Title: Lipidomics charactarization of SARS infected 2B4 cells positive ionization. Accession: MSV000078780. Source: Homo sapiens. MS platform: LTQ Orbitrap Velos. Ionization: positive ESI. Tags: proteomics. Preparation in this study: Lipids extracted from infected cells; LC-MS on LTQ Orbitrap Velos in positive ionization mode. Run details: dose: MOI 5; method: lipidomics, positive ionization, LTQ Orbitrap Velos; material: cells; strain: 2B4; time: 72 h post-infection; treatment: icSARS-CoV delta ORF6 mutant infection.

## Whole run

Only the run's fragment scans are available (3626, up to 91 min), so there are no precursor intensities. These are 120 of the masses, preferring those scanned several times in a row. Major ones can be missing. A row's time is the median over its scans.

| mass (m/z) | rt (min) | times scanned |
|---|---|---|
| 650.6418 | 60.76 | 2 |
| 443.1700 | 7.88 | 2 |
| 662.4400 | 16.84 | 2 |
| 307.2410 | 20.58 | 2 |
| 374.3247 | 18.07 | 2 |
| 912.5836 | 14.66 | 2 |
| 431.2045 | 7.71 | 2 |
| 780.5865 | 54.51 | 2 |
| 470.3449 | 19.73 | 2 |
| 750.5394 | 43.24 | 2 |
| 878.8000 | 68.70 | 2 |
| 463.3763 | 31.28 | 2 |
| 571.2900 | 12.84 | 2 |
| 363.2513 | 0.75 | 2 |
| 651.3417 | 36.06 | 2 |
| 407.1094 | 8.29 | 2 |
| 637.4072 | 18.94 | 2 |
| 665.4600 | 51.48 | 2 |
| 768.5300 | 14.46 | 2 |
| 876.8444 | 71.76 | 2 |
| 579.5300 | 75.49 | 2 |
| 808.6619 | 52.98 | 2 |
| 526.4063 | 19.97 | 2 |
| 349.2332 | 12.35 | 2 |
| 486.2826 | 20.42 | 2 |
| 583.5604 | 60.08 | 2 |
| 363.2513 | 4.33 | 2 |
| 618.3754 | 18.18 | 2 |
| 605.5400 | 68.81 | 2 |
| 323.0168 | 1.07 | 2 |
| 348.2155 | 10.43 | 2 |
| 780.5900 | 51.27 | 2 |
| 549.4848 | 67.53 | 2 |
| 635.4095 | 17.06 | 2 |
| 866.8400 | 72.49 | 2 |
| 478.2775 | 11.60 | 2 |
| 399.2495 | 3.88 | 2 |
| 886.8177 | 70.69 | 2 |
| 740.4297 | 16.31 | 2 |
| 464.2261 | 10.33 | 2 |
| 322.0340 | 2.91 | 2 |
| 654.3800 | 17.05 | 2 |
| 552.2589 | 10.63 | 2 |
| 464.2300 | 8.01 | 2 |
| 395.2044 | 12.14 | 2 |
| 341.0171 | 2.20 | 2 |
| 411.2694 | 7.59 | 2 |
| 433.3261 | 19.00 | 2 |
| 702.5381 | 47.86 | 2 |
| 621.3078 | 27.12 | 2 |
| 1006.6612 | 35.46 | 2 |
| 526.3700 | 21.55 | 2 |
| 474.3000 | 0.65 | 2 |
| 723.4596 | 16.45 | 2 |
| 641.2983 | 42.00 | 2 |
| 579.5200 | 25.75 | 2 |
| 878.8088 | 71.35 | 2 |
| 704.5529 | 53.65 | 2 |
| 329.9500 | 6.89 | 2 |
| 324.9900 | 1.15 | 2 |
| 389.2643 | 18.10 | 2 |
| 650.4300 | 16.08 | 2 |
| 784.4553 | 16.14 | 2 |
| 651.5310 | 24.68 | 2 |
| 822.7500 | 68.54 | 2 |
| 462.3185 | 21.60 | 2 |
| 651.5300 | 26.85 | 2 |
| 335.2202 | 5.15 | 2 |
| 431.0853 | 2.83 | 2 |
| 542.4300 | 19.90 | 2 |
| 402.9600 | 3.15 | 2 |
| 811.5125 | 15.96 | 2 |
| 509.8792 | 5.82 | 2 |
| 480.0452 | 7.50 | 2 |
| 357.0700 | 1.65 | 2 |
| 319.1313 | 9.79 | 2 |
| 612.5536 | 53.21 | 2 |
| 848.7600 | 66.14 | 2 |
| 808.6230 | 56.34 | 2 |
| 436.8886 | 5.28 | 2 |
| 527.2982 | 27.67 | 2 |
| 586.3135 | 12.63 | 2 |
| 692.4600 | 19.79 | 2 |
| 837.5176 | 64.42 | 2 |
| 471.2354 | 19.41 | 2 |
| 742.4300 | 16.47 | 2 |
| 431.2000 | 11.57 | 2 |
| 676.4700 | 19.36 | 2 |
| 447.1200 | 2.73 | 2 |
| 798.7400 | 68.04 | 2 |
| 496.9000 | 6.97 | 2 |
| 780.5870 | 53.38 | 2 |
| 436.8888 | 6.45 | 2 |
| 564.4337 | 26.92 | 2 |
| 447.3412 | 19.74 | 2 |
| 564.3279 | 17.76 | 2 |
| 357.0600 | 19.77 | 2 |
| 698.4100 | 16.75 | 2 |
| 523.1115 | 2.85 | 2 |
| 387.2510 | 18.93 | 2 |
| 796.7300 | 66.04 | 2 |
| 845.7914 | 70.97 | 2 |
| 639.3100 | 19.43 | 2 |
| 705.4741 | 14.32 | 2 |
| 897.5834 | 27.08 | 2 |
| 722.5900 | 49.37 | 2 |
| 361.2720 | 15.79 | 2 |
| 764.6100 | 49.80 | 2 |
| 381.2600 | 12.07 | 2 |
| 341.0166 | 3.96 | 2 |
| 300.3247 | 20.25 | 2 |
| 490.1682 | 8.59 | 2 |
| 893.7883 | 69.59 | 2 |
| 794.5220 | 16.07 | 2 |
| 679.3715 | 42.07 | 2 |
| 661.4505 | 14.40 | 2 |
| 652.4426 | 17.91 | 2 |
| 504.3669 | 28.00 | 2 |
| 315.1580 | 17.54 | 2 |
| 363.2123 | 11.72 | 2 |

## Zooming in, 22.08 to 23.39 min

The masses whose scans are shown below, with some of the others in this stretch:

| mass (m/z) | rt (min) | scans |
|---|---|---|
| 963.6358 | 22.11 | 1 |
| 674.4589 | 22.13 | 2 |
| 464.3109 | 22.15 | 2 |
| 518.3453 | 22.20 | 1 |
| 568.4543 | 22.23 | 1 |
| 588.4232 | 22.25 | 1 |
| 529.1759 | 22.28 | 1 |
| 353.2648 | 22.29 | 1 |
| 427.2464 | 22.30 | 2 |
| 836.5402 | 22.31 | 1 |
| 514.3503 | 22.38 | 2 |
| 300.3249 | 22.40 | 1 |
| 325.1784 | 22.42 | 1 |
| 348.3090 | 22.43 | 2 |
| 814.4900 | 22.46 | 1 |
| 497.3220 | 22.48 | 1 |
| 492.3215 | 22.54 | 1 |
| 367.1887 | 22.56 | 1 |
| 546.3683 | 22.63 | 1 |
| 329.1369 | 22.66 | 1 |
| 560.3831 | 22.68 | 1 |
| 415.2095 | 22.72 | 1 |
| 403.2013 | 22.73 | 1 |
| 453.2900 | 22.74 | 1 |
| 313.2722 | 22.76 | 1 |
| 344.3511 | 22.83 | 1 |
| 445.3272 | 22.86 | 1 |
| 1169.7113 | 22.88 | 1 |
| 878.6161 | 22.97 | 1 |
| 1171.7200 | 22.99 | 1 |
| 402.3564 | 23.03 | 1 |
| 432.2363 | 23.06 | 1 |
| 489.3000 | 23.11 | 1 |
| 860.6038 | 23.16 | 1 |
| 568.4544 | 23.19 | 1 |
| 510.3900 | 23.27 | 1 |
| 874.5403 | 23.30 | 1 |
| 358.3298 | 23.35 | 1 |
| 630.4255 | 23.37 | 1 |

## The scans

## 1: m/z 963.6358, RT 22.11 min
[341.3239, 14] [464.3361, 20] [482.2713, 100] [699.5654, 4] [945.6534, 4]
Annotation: Tentative composition C46H97N2O14P2+. This scan alone may not settle the call.
Peak formulas, by exact mass: 464.3361 C27H46NO5+

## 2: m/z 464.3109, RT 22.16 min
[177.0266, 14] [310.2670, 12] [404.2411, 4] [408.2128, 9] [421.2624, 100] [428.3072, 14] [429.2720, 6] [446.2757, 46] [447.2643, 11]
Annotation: Ion formula C23H47NO6P+; adduct and structure open. This scan alone may not settle the call.

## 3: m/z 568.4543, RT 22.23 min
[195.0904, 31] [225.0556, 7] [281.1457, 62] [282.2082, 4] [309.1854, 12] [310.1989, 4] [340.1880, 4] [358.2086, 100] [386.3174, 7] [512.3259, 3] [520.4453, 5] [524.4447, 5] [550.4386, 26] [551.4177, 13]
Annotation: Tentative composition C33H62NO6+. This scan alone may not settle the call.

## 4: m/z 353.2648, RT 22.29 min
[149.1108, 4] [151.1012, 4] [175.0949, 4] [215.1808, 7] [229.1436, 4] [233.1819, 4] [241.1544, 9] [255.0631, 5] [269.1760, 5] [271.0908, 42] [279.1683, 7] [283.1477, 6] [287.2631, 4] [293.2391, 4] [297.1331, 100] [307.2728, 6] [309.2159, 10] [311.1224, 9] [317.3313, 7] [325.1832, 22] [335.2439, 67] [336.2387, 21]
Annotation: Tentative composition C19H38NaO4+. Another ion of the same compound would help confirm this. Some main peaks are unassigned, so the spectrum may be mixed.

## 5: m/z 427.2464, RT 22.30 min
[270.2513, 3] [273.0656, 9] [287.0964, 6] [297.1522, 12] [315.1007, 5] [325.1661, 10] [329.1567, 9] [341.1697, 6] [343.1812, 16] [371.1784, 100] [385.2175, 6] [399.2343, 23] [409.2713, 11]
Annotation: Ion formula C26H35O5+; adduct and structure open. This scan alone may not settle the call. Some main peaks are unassigned, so the spectrum may be mixed.

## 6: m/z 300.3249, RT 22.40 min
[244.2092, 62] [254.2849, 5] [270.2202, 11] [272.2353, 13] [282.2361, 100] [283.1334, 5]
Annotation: Tentative composition C19H42NO+. This scan alone may not settle the call. Some main peaks are unassigned, so the spectrum may be mixed.

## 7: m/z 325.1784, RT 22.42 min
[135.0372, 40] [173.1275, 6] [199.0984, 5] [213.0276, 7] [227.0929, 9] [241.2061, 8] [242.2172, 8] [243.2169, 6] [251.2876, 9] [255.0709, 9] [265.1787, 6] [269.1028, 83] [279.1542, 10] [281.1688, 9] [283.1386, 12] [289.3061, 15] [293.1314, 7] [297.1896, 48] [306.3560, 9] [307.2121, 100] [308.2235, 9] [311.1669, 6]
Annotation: Tentative composition C21H25O3+. This scan alone may not settle the call. Some main peaks are unassigned, so the spectrum may be mixed.

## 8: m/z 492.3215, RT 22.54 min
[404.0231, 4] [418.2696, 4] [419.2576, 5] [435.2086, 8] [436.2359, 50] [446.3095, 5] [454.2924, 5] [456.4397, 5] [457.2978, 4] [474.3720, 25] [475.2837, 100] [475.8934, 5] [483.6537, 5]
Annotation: Tentative composition C28H47NO4P+. Another ion of the same compound would help confirm this.

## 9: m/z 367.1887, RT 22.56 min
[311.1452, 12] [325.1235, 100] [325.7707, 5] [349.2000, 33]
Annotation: Tentative composition C23H27O4+. This scan alone may not settle the call. Some main peaks are unassigned, so the spectrum may be mixed.

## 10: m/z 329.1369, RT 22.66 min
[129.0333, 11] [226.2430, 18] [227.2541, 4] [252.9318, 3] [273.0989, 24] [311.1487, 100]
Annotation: Tentative composition C19H21O5+. This scan alone may not settle the call. Some main peaks are unassigned, so the spectrum may be mixed.

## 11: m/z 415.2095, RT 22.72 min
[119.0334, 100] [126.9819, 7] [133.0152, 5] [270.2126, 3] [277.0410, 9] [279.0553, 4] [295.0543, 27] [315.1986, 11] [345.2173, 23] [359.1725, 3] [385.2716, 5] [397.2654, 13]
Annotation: Tentative composition C24H31O6+. This scan alone may not settle the call.
Peak formulas, by exact mass: 119.0334 C4H7O4+
Chance of each structure for C24H30O6 [M+H]+: Dimethyldibenzylidene sorbitol, Cc1ccc(C2OC3COC(c4ccc(C)c(C)c4)OC3C(C(O)CO)O2)cc1C: 10%; CCc1ccc(C2OC3COC(c4ccc(CC)cc4)OC3C(C(O)CO)O2)cc1: 5%; other: 85%

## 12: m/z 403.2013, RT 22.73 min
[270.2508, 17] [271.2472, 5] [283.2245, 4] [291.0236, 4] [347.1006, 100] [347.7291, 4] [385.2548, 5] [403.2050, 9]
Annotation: Tentative composition C23H32O4P+. This scan alone may not settle the call. Some main peaks are unassigned, so the spectrum may be mixed.

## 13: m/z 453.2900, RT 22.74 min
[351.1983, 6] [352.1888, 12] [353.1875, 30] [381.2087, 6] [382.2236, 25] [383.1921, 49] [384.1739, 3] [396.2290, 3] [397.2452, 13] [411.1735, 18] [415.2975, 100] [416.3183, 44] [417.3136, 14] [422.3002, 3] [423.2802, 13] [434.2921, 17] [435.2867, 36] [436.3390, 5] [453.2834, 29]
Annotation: Mass differences fit CH2O to 423.2802, HCl to 417.3136.

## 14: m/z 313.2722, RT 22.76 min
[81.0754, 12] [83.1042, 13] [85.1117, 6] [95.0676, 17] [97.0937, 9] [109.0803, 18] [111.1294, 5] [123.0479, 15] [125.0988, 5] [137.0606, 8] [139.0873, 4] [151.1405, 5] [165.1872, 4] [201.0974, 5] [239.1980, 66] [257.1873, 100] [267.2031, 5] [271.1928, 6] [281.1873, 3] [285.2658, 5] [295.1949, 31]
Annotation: Ion formula C19H37O3+; adduct and structure open. This scan alone may not settle the call. Some main peaks are unassigned, so the spectrum may be mixed.

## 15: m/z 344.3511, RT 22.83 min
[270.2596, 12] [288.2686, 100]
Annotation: Tentative composition C21H46NO2+. This scan alone may not settle the call. Some main peaks are unassigned, so the spectrum may be mixed.

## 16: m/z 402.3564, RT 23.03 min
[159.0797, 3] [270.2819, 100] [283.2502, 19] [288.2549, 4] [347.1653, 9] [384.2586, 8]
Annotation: Tentative composition C23H48NO4+. This scan alone may not settle the call. Some main peaks are unassigned, so the spectrum may be mixed.

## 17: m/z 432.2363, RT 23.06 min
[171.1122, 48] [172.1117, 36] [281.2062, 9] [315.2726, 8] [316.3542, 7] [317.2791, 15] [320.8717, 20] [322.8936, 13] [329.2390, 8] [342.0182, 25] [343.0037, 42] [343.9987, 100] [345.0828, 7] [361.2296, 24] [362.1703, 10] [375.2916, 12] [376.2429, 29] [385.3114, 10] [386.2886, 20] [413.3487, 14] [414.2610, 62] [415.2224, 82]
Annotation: Fragments with one fitting formula: 172.1117 C12H14N+, 171.1122 C8H15N2O2+.

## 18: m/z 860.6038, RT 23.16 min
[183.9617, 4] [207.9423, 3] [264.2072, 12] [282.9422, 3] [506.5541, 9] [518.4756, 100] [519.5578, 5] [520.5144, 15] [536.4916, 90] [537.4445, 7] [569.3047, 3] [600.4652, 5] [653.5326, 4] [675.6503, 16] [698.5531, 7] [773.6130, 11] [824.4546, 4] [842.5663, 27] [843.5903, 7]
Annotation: Tentatively the lipid Hex2Cer 34:2;O2 (C46H85NO13, [M+H]+). This scan alone may not settle the call.
Peak formulas, by exact mass: 264.2072 C17H28O2+•; 518.4756 C30H64NO5+; 698.5531 C40H76NO8+; 773.6130 C44H85O10+ loss of C2HNO3

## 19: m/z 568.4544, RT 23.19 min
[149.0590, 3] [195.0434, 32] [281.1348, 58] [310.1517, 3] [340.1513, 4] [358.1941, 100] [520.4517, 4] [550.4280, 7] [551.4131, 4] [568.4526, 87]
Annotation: Tentative composition C33H62NO6+. This scan alone may not settle the call.

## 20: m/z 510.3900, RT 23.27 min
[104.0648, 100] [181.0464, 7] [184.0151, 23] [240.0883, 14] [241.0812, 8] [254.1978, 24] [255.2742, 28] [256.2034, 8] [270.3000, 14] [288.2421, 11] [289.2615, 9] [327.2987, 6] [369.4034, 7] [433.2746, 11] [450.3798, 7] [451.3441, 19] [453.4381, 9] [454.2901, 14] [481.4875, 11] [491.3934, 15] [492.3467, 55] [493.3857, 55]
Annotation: Tentative composition C26H57NO6P+. This scan alone may not settle the call.

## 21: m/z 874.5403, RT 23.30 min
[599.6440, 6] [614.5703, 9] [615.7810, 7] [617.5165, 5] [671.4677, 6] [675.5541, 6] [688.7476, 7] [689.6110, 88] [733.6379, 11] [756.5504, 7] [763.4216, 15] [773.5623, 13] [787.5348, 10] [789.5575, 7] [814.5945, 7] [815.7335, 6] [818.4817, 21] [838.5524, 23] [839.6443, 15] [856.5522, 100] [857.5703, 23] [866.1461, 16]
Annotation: Tentative composition C45H81NO13P+. Another ion of the same compound would help confirm this.

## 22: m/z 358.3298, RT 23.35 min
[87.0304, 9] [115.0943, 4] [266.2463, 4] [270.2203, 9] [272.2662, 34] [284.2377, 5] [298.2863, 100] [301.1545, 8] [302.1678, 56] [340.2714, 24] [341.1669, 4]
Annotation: Ion formula C21H44NO3+; adduct and structure open. This scan alone may not settle the call.

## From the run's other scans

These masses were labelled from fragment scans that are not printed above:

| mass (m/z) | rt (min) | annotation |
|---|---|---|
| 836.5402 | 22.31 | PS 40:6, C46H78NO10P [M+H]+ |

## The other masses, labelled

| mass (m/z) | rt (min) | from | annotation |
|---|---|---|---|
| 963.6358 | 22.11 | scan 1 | tentatively C46H97N2O14P2+ |
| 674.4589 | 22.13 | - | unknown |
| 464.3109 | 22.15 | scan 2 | probably C23H47NO6P+ |
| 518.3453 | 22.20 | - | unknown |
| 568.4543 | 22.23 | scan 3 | tentatively C33H62NO6+ |
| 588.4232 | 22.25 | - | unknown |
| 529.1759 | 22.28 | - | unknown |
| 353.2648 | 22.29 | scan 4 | tentatively C19H38NaO4+ (the spectrum may be mixed) |
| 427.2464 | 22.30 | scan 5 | probably C26H35O5+ (the spectrum may be mixed) |
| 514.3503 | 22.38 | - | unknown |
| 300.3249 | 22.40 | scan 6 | tentatively C19H42NO+ (the spectrum may be mixed) |
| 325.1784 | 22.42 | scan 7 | tentatively C21H25O3+ (the spectrum may be mixed) |
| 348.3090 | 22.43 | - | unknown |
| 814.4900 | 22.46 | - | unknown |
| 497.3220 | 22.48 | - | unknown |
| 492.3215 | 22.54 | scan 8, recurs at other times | tentatively C28H47NO4P+ (perhaps background, or a peak's tail) |
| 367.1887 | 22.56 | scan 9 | tentatively C23H27O4+ (the spectrum may be mixed) |
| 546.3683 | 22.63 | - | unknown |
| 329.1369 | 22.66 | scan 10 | tentatively C19H21O5+ (the spectrum may be mixed) |
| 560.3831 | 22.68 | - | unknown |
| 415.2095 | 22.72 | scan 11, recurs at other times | tentatively C24H31O6+ (perhaps background, or a peak's tail) |
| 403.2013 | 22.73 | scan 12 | tentatively C23H32O4P+ (the spectrum may be mixed) |
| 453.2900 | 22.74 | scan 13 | unknown |
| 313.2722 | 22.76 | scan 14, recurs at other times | probably C19H37O3+ (the spectrum may be mixed) (perhaps background, or a peak's tail) |
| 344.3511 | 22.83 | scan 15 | tentatively C21H46NO2+ (the spectrum may be mixed) |
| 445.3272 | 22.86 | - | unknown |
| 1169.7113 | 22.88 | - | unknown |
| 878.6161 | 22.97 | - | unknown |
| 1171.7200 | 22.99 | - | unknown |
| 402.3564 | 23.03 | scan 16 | tentatively C23H48NO4+ (the spectrum may be mixed) |
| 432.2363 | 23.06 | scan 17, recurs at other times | unknown (perhaps background, or a peak's tail) |
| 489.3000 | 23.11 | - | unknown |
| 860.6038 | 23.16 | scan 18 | tentatively Hex2Cer 34:2;O2, C46H85NO13 [M+H]+ |
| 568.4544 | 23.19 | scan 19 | tentatively C33H62NO6+ |
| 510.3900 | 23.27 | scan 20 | tentatively C26H57NO6P+ |
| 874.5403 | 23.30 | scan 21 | tentatively C45H81NO13P+ |
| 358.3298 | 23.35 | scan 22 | probably C21H44NO3+ |
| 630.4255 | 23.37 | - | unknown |